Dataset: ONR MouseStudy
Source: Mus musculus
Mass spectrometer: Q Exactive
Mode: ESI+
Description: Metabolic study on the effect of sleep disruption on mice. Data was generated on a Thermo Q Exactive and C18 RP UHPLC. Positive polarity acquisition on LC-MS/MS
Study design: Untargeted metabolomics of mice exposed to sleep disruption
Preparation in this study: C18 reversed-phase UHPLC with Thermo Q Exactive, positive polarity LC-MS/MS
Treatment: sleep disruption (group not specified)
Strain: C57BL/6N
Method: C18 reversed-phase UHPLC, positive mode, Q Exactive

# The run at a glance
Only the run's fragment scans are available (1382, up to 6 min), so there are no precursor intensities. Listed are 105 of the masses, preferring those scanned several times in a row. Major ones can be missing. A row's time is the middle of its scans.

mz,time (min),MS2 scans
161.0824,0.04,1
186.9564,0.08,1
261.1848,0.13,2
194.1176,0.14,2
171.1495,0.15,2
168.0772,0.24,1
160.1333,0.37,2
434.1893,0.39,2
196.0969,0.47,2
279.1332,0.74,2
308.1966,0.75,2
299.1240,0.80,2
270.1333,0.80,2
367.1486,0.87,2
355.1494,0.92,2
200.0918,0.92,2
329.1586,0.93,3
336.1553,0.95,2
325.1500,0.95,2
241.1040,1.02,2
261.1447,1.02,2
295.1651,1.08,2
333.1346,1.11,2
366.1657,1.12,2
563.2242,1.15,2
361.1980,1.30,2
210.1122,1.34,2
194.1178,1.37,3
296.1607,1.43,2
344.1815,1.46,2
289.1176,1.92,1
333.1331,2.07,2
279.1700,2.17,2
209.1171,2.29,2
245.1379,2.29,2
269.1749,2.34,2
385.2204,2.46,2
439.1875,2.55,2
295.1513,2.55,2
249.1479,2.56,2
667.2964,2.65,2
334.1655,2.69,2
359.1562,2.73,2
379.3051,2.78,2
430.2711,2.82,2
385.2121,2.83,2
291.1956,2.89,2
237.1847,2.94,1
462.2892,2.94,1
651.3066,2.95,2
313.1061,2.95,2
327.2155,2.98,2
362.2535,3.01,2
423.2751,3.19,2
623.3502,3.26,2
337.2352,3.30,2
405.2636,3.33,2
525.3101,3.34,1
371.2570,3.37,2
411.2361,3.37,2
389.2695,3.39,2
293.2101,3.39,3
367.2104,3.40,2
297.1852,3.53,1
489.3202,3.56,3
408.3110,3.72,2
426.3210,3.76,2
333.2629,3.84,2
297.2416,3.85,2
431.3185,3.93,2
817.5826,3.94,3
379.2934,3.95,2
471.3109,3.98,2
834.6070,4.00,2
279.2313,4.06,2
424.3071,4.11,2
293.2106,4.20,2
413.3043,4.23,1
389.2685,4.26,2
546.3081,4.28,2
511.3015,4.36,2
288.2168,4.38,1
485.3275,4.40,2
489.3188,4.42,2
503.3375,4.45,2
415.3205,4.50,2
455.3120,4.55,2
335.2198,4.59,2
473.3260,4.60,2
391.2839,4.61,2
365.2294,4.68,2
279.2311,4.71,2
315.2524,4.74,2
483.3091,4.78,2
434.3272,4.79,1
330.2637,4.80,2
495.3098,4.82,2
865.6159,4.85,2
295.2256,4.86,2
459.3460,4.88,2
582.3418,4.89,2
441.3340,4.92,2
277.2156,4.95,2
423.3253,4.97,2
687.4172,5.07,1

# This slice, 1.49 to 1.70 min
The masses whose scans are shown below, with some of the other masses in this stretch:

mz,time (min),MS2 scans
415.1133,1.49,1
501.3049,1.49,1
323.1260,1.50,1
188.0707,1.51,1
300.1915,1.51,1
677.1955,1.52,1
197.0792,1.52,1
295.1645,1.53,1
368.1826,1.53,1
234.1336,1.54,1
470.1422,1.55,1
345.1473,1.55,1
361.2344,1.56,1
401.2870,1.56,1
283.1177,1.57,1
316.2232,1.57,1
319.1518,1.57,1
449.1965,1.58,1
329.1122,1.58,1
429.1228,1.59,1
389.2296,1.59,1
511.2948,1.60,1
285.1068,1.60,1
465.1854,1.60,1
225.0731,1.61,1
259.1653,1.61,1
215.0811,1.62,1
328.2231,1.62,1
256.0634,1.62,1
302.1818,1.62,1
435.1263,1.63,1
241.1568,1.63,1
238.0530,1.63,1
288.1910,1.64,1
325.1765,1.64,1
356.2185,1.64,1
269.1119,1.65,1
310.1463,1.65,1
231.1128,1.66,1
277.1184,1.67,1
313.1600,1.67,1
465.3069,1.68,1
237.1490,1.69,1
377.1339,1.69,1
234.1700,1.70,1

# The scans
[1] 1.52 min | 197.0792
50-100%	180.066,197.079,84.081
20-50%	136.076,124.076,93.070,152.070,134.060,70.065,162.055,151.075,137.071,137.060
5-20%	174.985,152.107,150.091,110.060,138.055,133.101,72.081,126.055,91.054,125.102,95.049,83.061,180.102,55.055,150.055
Small ions: 93.070 C7H9+, 91.054 C7H7+, 55.055 C4H7+. Often a marker: 91.054 (benzyl or tropylium); isomers are possible. No formula scored well. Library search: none.

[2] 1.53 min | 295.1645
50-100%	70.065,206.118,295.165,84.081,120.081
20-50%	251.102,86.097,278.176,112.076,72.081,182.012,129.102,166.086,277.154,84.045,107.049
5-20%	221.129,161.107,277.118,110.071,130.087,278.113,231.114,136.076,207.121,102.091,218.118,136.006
Best ion formula, uncertain: C15H23N2O4+. Estimated probability 0.58.
Assigned peaks:
70.065 C4H8N+
72.081 C4H10N+
84.045 C4H6NO+
84.081 C5H10N+
86.097 C5H12N+
102.091 C5H12NO+ (loss of C10H11NO3)
107.049 C7H7O+ (loss of C8H16N2O3)
112.076 C6H10NO+ (loss of C9H13NO3)
120.081 C8H10N+ (loss of C7H13NO4)
129.102 C6H13N2O+ (loss of C9H10O3)
130.087 C6H12NO2+ (loss of C9H11NO2)
136.076 C8H10NO+ (loss of C7H13NO3)
161.107 C10H13N2+ (loss of C5H10O4)
166.086 C9H12NO2+ (loss of C6H11NO2)
206.118 C12H16NO2+ (loss of C3H7NO2)
218.118 C13H16NO2+ (loss of C2H7NO2)
221.129 C12H17N2O2+ (loss of C3H6O2)
231.114 C13H15N2O2+
251.102 C12H15N2O4+ (loss of C3H8)
277.154 C15H21N2O3+ (loss of H2O)
295.165 C15H23N2O4+ precursor
Structure candidates for C15H22N2O4 [M+H]+, most likely first:
0.11 2-(6-aminohexanoylamino)-3-(4-hydroxyphenyl)propanoic acid, NCCCCCC(=O)NC(Cc1ccc(O)cc1)C(=O)O
0.07 NCCCCC(NC(=O)CCc1ccc(O)cc1)C(=O)O (in silico)
0.82 none of these

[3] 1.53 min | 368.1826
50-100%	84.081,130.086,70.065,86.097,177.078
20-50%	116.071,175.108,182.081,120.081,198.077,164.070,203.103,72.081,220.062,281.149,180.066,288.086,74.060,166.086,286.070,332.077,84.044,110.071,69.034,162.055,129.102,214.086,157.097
Likely formula C17H25N3O6 ([M+H]+, ion C17H26N3O6+). A better scan would help confirm this. Estimated probability 0.74.
Assigned peaks:
69.034 C4H5O+
70.065 C4H8N+
72.081 C4H10N+
74.060 C3H8NO+
84.044 C4H6NO+
84.081 C5H10N+
86.097 C5H12N+
110.071 C5H8N3+
116.071 C5H10NO2+
120.081 C8H10N+
129.102 C6H13N2O+
130.086 C6H12NO2+
157.097 C7H13N2O2+
162.055 C9H8NO2+
164.070 C9H10NO2+
166.086 C9H12NO2+
175.108 C7H15N2O3+ (loss of C10H11NO3)
177.078 C10H11NO2+•
180.066 C9H10NO3+ (loss of C8H16N2O3)
182.081 C9H12NO3+ (loss of C8H14N2O3)
198.077 C9H12NO4+ (loss of C8H14N2O2)
203.103 C8H15N2O4+ (loss of C9H11NO2)
220.062 C11H10NO4+ (loss of C6H16N2O2)
281.149 C14H21N2O4+ (loss of C3H5NO2)
Structure candidates for C17H25N3O6 [M+H]+, most likely first:
0.47 Thr-Thr-Phe, CC(O)C(N)C(=O)NC(C(=O)NC(Cc1ccccc1)C(=O)O)C(C)O
0.53 none of these

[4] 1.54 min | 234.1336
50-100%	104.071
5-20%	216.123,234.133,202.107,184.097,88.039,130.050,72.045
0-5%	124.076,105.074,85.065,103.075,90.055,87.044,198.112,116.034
Tentatively Methyl pantothenate, COC(=O)CCNC(=O)C(O)C(C)(C)CO (C10H19NO5, [M+H]+). Estimated probability 0.65. Class: Carboxylic acids and derivatives.
Assigned peaks:
72.045 C3H6NO+ (loss of C7H14O4)
85.065 C5H9O+ (loss of C5H11NO4)
88.039 C3H6NO2+ (loss of C7H14O3)
104.071 C4H10NO2+ (loss of C6H10O3)
124.076 C7H10NO+
130.050 C5H8NO3+ (loss of C5H12O2)
184.097 C9H14NO3+
202.107 C9H16NO4+ (loss of CH4O)
216.123 C10H18NO4+ (loss of H2O)
234.133 C10H20NO5+ precursor
Structure candidates for C10H19NO5 [M+H]+, most likely first:
0.65 Methyl pantothenate, COC(=O)CCNC(=O)C(O)C(C)(C)CO
0.35 none of these

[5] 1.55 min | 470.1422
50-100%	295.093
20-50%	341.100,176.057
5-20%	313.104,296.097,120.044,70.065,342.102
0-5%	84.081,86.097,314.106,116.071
Likely formula C20H19N7O7 ([M+H]+, ion C20H20N7O7+). Estimated probability 0.99. Class: Carboxylic acids and derivatives.
Assigned peaks:
70.065 C4H8N+
120.044 C7H6NO+
176.057 C7H6N5O+
341.100 C15H13N6O4+ (loss of C5H7NO3)
Structure candidates for C20H19N7O7 [M+H]+, most likely first:
0.45 N=c1nc(O)c2nc(CN(C=O)c3ccc(C(=O)NC(CCC(=O)O)C(=O)O)cc3)cnc2[nH]1
0.55 none of these

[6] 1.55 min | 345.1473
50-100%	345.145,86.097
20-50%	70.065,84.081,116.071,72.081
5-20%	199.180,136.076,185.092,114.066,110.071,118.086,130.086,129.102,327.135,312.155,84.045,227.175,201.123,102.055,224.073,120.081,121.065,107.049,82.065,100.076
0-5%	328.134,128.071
Small ions: 120.081 C8H10N+, 118.086 C5H12NO2+, 116.071 C5H10NO2+, 102.055 C4H8NO2+, 86.097 C5H12N+, 84.081 C5H10N+, 84.045 C4H6NO+, 82.065 C5H8N+, 72.081 C4H10N+, 70.065 C4H8N+. Often a marker: 86.097 (leucine or isoleucine immonium), 84.081 (lysine or pipecolate immonium), 70.065 (proline immonium); isomers are possible. No formula scored well. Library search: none.

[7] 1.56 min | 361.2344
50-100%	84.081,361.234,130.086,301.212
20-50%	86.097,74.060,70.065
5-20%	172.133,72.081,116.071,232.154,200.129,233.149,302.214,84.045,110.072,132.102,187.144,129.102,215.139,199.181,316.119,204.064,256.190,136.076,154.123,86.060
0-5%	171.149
Likely formula C17H32N2O6 ([M+H]+, ion C17H33N2O6+). Estimated probability 0.76.
Assigned peaks:
70.065 C4H8N+
72.081 C4H10N+
74.060 C3H8NO+
84.045 C4H6NO+
84.081 C5H10N+
86.060 C4H8NO+
86.097 C5H12N+
116.071 C5H10NO2+
129.102 C6H13N2O+
130.086 C6H12NO2+
132.102 C6H14NO2+
136.076 C8H10NO+
154.123 C9H16NO+
171.149 C9H19N2O+ (loss of C8H14O5)
172.133 C9H18NO2+ (loss of C8H15NO4)
187.144 C9H19N2O2+ (loss of C8H14O4)
199.181 C11H23N2O+ (loss of C6H10O5)
200.129 C10H18NO3+ (loss of C7H15NO3)
215.139 C10H19N2O3+ (loss of C7H14O3)
232.154 C11H22NO4+ (loss of C6H11NO2)
233.149 C10H21N2O4+ (loss of C7H12O2)
256.190 C14H26NO3+ (loss of C3H7NO3)
301.212 C15H29N2O4+ (loss of C2H4O2)
361.234 C17H33N2O6+ precursor

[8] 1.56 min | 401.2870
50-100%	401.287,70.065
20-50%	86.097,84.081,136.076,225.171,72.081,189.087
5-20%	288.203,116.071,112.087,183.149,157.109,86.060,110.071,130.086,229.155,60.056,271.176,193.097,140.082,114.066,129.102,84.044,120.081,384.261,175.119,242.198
Likely formula C18H36N6O4 ([M+H]+, ion C18H37N6O4+). Estimated probability 0.96. Class: Polypeptides.
Assigned peaks:
70.065 C4H8N+
72.081 C4H10N+
84.044 C4H6NO+
84.081 C5H10N+
86.060 C4H8NO+
86.097 C5H12N+
110.071 C5H8N3+
112.087 C5H10N3+
114.066 C4H8N3O+
116.071 C5H10NO2+
120.081 C8H10N+
129.102 C6H13N2O+
130.086 C6H12NO2+
136.076 C8H10NO+
140.082 C6H10N3O+
157.109 C6H13N4O+
175.119 C6H15N4O2+
183.149 C10H19N2O+
189.087 C7H13N2O4+
193.097 C10H13N2O2+
225.171 C11H21N4O+ (loss of C7H16N2O3)
229.155 C11H21N2O3+ (loss of C7H16N4O)
242.198 C11H24N5O+ (loss of C7H13NO3)
271.176 C12H23N4O3+ (loss of C6H14N2O)
288.203 C12H26N5O3+ (loss of C6H11NO)
384.261 C18H34N5O4+ (loss of NH3)
401.287 C18H37N6O4+ precursor

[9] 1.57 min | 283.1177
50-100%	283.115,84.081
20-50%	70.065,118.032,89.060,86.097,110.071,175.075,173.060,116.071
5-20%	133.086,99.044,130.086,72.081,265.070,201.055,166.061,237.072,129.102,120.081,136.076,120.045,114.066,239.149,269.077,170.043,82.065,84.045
Small ions: 120.081 C8H10N+, 116.071 C5H10NO2+, 89.060 C4H9O2+, 86.097 C5H12N+, 84.081 C5H10N+, 84.045 C4H6NO+, 82.065 C5H8N+, 72.081 C4H10N+, 70.065 C4H8N+. Often a marker: 120.081 (phenylalanine immonium), 89.060 (polyethylene glycol unit), 86.097 (leucine or isoleucine immonium); isomers are possible. No formula scored well. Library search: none.

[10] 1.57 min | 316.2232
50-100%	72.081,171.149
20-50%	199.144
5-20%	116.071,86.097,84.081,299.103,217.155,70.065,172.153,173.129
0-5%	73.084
Likely CC(C)C(N)C(=O)NC(C(=O)NC(C(=O)O)C(C)C)C(C)C or a close isomer (C15H29N3O4, [M+H]+). Estimated probability 0.71.
Assigned peaks:
70.065 C4H8N+
72.081 C4H10N+
84.081 C5H10N+
86.097 C5H12N+
116.071 C5H10NO2+
171.149 C9H19N2O+ (loss of C6H11NO3)
173.129 C8H17N2O2+ (loss of C7H13NO2)
199.144 C10H19N2O2+ (loss of C5H11NO2)
217.155 C10H21N2O3+ (loss of C5H9NO)

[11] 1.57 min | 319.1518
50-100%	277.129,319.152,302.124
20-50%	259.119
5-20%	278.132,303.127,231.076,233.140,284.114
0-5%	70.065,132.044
Best ion formula, uncertain: C14H19N6O3+. A better scan would help confirm this. Estimated probability 0.75.
Assigned peaks:
231.076 C12H11N2O3+ (loss of C2H8N4)
233.140 C12H17N4O+ (loss of C2H2N2O2)
259.119 C13H15N4O2+ (loss of CH4N2O)
277.129 C13H17N4O3+ (loss of CH2N2)
284.114 C14H14N5O2+ (loss of H2O + NH3)
302.124 C14H16N5O3+ (loss of NH3)
319.152 C14H19N6O3+ precursor

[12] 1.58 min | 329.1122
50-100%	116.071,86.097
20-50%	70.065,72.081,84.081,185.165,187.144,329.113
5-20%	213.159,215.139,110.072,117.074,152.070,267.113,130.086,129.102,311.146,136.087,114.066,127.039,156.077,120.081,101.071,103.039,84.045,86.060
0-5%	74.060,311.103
Small ions: 120.081 C8H10N+, 116.071 C5H10NO2+, 103.039 C4H7O3+, 101.071 C4H9N2O+, 86.097 C5H12N+, 86.060 C4H8NO+, 84.081 C5H10N+, 84.045 C4H6NO+, 72.081 C4H10N+, 70.065 C4H8N+. Often a marker: 86.097 (leucine or isoleucine immonium), 84.081 (lysine or pipecolate immonium), 70.065 (proline immonium); isomers are possible. No formula scored well. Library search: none.

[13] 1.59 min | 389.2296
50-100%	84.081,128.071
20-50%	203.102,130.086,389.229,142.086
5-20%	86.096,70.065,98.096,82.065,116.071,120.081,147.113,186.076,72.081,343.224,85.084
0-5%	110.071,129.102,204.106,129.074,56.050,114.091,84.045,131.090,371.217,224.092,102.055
Likely formula C18H32N2O7 ([M+H]+, ion C18H33N2O7+). Estimated probability 0.95. Class: Carboxylic acids and derivatives.
Assigned peaks:
56.050 C3H6N+
70.065 C4H8N+
72.081 C4H10N+
82.065 C5H8N+
84.081 C5H10N+
86.096 C5H12N+
98.096 C6H12N+
116.071 C5H10NO2+
120.081 C8H10N+
128.071 C6H10NO2+
129.102 C6H13N2O+
130.086 C6H12NO2+
142.086 C7H12NO2+
147.113 C6H15N2O2+
186.076 C8H12NO4+
203.102 C8H15N2O4+ (loss of C10H18O3)
343.224 C17H31N2O5+ (loss of CH2O2)
389.229 C18H33N2O7+ precursor

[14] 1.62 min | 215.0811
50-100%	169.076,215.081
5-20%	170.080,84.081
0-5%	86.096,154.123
Likely formula C12H10N2O2 ([M+H]+, ion C12H11N2O2+). Estimated probability 0.86.
Assigned peaks:
169.076 C11H9N2+ (loss of CH2O2)
215.081 C12H11N2O2+ precursor
Structure candidates for C12H10N2O2 [M+H]+, most likely first:
0.48 4,9-dihydro-3H-pyrido[3,4-b]indole-3-carboxylic acid, O=C(O)C1Cc2c([nH]c3ccccc23)C=N1
0.52 none of these

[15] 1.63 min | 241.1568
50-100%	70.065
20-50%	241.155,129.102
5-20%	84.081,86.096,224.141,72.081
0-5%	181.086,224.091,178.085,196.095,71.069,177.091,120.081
Small ions: 84.081 C5H10N+, 72.081 C4H10N+, 70.065 C4H8N+. Often a marker: 84.081 (lysine or pipecolate immonium), 70.065 (proline immonium); isomers are possible. No formula scored well. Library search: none.

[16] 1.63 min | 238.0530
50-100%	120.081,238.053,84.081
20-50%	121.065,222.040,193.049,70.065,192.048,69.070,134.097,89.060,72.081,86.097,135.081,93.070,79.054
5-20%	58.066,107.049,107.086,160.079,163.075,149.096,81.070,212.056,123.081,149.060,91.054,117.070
Best ion formula, uncertain: C11H12NO3S+. This ion alone may not settle the call. Estimated probability 0.84.
Assigned peaks:
58.066 C3H8N+ (loss of C8H4O3S)
69.070 C5H9+ (loss of C6H3NO3S)
70.065 C4H8N+ (loss of C7H4O3S)
79.054 C6H7+ (loss of C5H5NO3S)
81.070 C6H9+ (loss of C5H3NO3S)
91.054 C7H7+ (loss of C4H5NO3S)
93.070 C7H9+ (loss of C4H3NO3S)
107.049 C7H7O+ (loss of C4H5NO2S)
107.086 C8H11+ (loss of C3HNO3S)
117.070 C9H9+ (loss of C2H3NO3S)
120.081 C8H10N+ (loss of C3H2O3S)
121.065 C8H9O+ (loss of C3H3NO2S)
123.081 C8H11O+ (loss of C3HNO2S)
134.097 C9H12N+ (loss of C2O3S)
135.081 C9H11O+ (loss of C2HNO2S)
149.060 C9H9O2+ (loss of C2H3NOS)
163.075 C10H11O2+ (loss of CHNOS)
192.048 C10H10NOS+ (loss of CH2O2)
238.053 C11H12NO3S+ precursor

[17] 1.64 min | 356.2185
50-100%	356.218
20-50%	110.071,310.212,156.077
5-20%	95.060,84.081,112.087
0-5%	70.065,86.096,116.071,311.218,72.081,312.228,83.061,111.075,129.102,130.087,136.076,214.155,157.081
Likely formula C17H29N3O5 ([M+H]+, ion C17H30N3O5+). Estimated probability 0.84.
Assigned peaks:
70.065 C4H8N+
72.081 C4H10N+
83.061 C4H7N2+
84.081 C5H10N+
86.096 C5H12N+
95.060 C5H7N2+
110.071 C5H8N3+
112.087 C5H10N3+
116.071 C5H10NO2+
129.102 C6H13N2O+
156.077 C6H10N3O2+
310.212 C16H28N3O3+ (loss of CH2O2)
312.228 C16H30N3O3+ (loss of CO2)
356.218 C17H30N3O5+ precursor

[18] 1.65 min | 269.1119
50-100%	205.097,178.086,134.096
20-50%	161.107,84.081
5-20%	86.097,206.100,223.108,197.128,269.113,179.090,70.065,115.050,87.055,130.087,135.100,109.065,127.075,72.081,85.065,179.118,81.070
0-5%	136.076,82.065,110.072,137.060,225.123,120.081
Likely formula C12H16N2O5 ([M+H]+, ion C12H17N2O5+). Estimated probability 0.96. Class: Carboxylic acids and derivatives.
Assigned peaks:
70.065 C4H8N+ (loss of C8H9NO5)
72.081 C4H10N+ (loss of C8H7NO5)
81.070 C6H9+ (loss of C6H8N2O5)
82.065 C5H8N+ (loss of C7H9NO5)
84.081 C5H10N+ (loss of C7H7NO5)
85.065 C5H9O+ (loss of C7H8N2O4)
86.097 C5H12N+ (loss of C7H5NO5)
87.055 C3H7N2O+ (loss of C9H10O4)
109.065 C7H9O+ (loss of C5H8N2O4)
115.050 C4H7N2O2+ (loss of C8H10O3)
120.081 C8H10N+ (loss of C4H7NO5)
127.075 C7H11O2+ (loss of C5H6N2O3)
130.087 C6H12NO2+ (loss of C6H5NO3)
134.096 C9H12N+ (loss of C3H5NO5)
136.076 C8H10NO+ (loss of C4H7NO4)
137.060 C8H9O2+ (loss of C4H8N2O3)
161.107 C10H13N2+ (loss of C2H4O5)
178.086 C10H12NO2+ (loss of C2H5NO3)
179.118 C10H15N2O+ (loss of C2H2O4)
197.128 C10H17N2O2+ (loss of C2O3)
205.097 C11H13N2O2+ (loss of CH2O2 + H2O)
223.108 C11H15N2O3+ (loss of CH2O2)
225.123 C11H17N2O3+ (loss of CO2)
269.113 C12H17N2O5+ precursor
Structure candidates for C12H16N2O5 [M+H]+, most likely first:
0.18 NC(CCCCn1c(C=O)ccc1C(=O)O)C(=O)O (in silico)
0.82 none of these

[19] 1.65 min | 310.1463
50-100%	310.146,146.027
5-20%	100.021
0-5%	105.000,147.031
C16H24NO3S+ fits the precursor's mass; [M+H]+ of C16H23NO3S. Structure not assigned.
Assigned peaks:
100.021 C4H6NS+
105.000 C3H5O2S+
146.027 C5H8NO2S+ (loss of C11H16O)
310.146 C16H24NO3S+ precursor

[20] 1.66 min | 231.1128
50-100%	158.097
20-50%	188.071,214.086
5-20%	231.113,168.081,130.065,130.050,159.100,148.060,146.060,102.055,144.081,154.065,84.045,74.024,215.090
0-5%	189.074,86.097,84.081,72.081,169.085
Tentative: Tetrahydroharman-3-carboxylic acid (C13H14N2O2, [M+H]+), OC(=O)C1Cc2c([nH]c3ccccc23)C(C)N1, or a close isomer.
Assigned peaks:
74.024 C2H4NO2+ (loss of C11H11N)
102.055 C4H8NO2+ (loss of C9H7N)
130.065 C9H8N+ (loss of C4H7NO2)
144.081 C10H10N+ (loss of C3H5NO2)
146.060 C9H8NO+ (loss of C4H7NO)
154.065 C11H8N+ (loss of C2H7NO2)
158.097 C11H12N+ (loss of C2H3NO2)
168.081 C12H10N+ (loss of CH5NO2)
188.071 C11H10NO2+ (loss of C2H5N)
214.086 C13H12NO2+ (loss of NH3)
231.113 C13H15N2O2+ precursor

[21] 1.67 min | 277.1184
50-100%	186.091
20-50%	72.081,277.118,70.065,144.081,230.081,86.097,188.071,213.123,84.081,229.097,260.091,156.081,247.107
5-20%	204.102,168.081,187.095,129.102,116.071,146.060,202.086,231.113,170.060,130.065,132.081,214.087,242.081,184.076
Likely formula C14H16N2O4 ([M+H]+, ion C14H17N2O4+). Estimated probability 0.94.
Assigned peaks:
70.065 C4H8N+
72.081 C4H10N+
84.081 C5H10N+ (loss of C9H7NO4)
86.097 C5H12N+ (loss of C9H5NO4)
116.071 C5H10NO2+ (loss of C9H7NO2)
129.102 C6H13N2O+ (loss of C8H4O3)
130.065 C9H8N+ (loss of C5H9NO4)
132.081 C9H10N+ (loss of C5H7NO4)
144.081 C10H10N+ (loss of C4H7NO4)
146.060 C9H8NO+ (loss of C5H9NO3)
156.081 C11H10N+ (loss of C3H7NO4)
168.081 C12H10N+ (loss of C2H7NO4)
170.060 C11H8NO+ (loss of C3H9NO3)
184.076 C12H10NO+ (loss of C2H7NO3)
186.091 C12H12NO+ (loss of C2H5NO3)
188.071 C11H10NO2+ (loss of C3H7NO2)
202.086 C12H12NO2+ (loss of C2H5NO2)
204.102 C12H14NO2+ (loss of C2H3NO2)
214.087 C13H12NO2+ (loss of CH5NO2)
229.097 C13H13N2O2+ (loss of CH4O2)
230.081 C13H12NO3+ (loss of CH5NO)
231.113 C13H15N2O2+ (loss of CH2O2)
242.081 C14H12NO3+ (loss of H2O + NH3)
247.107 C13H15N2O3+ (loss of CH2O)
260.091 C14H14NO4+ (loss of NH3)
277.118 C14H17N2O4+ precursor

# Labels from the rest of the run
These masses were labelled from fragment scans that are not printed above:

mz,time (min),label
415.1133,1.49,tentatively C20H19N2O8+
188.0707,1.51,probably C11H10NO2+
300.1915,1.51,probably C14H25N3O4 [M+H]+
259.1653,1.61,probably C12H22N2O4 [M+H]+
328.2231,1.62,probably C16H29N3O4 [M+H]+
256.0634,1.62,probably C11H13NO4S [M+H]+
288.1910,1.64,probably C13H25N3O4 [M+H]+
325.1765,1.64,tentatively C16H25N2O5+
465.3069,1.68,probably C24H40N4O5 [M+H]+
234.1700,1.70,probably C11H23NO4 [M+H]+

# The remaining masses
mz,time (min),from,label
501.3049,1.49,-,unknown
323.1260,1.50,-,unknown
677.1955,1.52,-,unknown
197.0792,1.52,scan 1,unknown
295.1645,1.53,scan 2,tentatively C15H23N2O4+
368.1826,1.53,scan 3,probably C17H25N3O6 [M+H]+
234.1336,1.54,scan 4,"tentatively Methyl pantothenate, C10H19NO5 [M+H]+"
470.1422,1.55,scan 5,probably C20H19N7O7 [M+H]+
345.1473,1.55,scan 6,unknown
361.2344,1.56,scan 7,probably C17H32N2O6 [M+H]+
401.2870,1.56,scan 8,probably C18H36N6O4 [M+H]+
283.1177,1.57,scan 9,unknown
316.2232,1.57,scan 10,"likely CC(C)C(N)C(=O)NC(C(=O)NC(C(=O)O)C(C)C)C(C)C or an isomer, C15H29N3O4 [M+H]+"
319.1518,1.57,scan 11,tentatively C14H19N6O3+
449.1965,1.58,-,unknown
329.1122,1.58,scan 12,unknown
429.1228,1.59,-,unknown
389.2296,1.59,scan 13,probably C18H32N2O7 [M+H]+
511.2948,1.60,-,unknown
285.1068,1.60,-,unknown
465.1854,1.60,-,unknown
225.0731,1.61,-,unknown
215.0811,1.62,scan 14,probably C12H10N2O2 [M+H]+
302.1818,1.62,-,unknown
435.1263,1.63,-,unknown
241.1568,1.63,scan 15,unknown
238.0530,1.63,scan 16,tentatively C11H12NO3S+
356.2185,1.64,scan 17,probably C17H29N3O5 [M+H]+
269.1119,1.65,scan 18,probably C12H16N2O5 [M+H]+
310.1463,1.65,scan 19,probably C16H23NO3S [M+H]+
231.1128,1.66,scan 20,"tentatively Tetrahydroharman-3-carboxylic acid or an isomer, C13H14N2O2 [M+H]+"
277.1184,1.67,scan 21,probably C14H16N2O4 [M+H]+
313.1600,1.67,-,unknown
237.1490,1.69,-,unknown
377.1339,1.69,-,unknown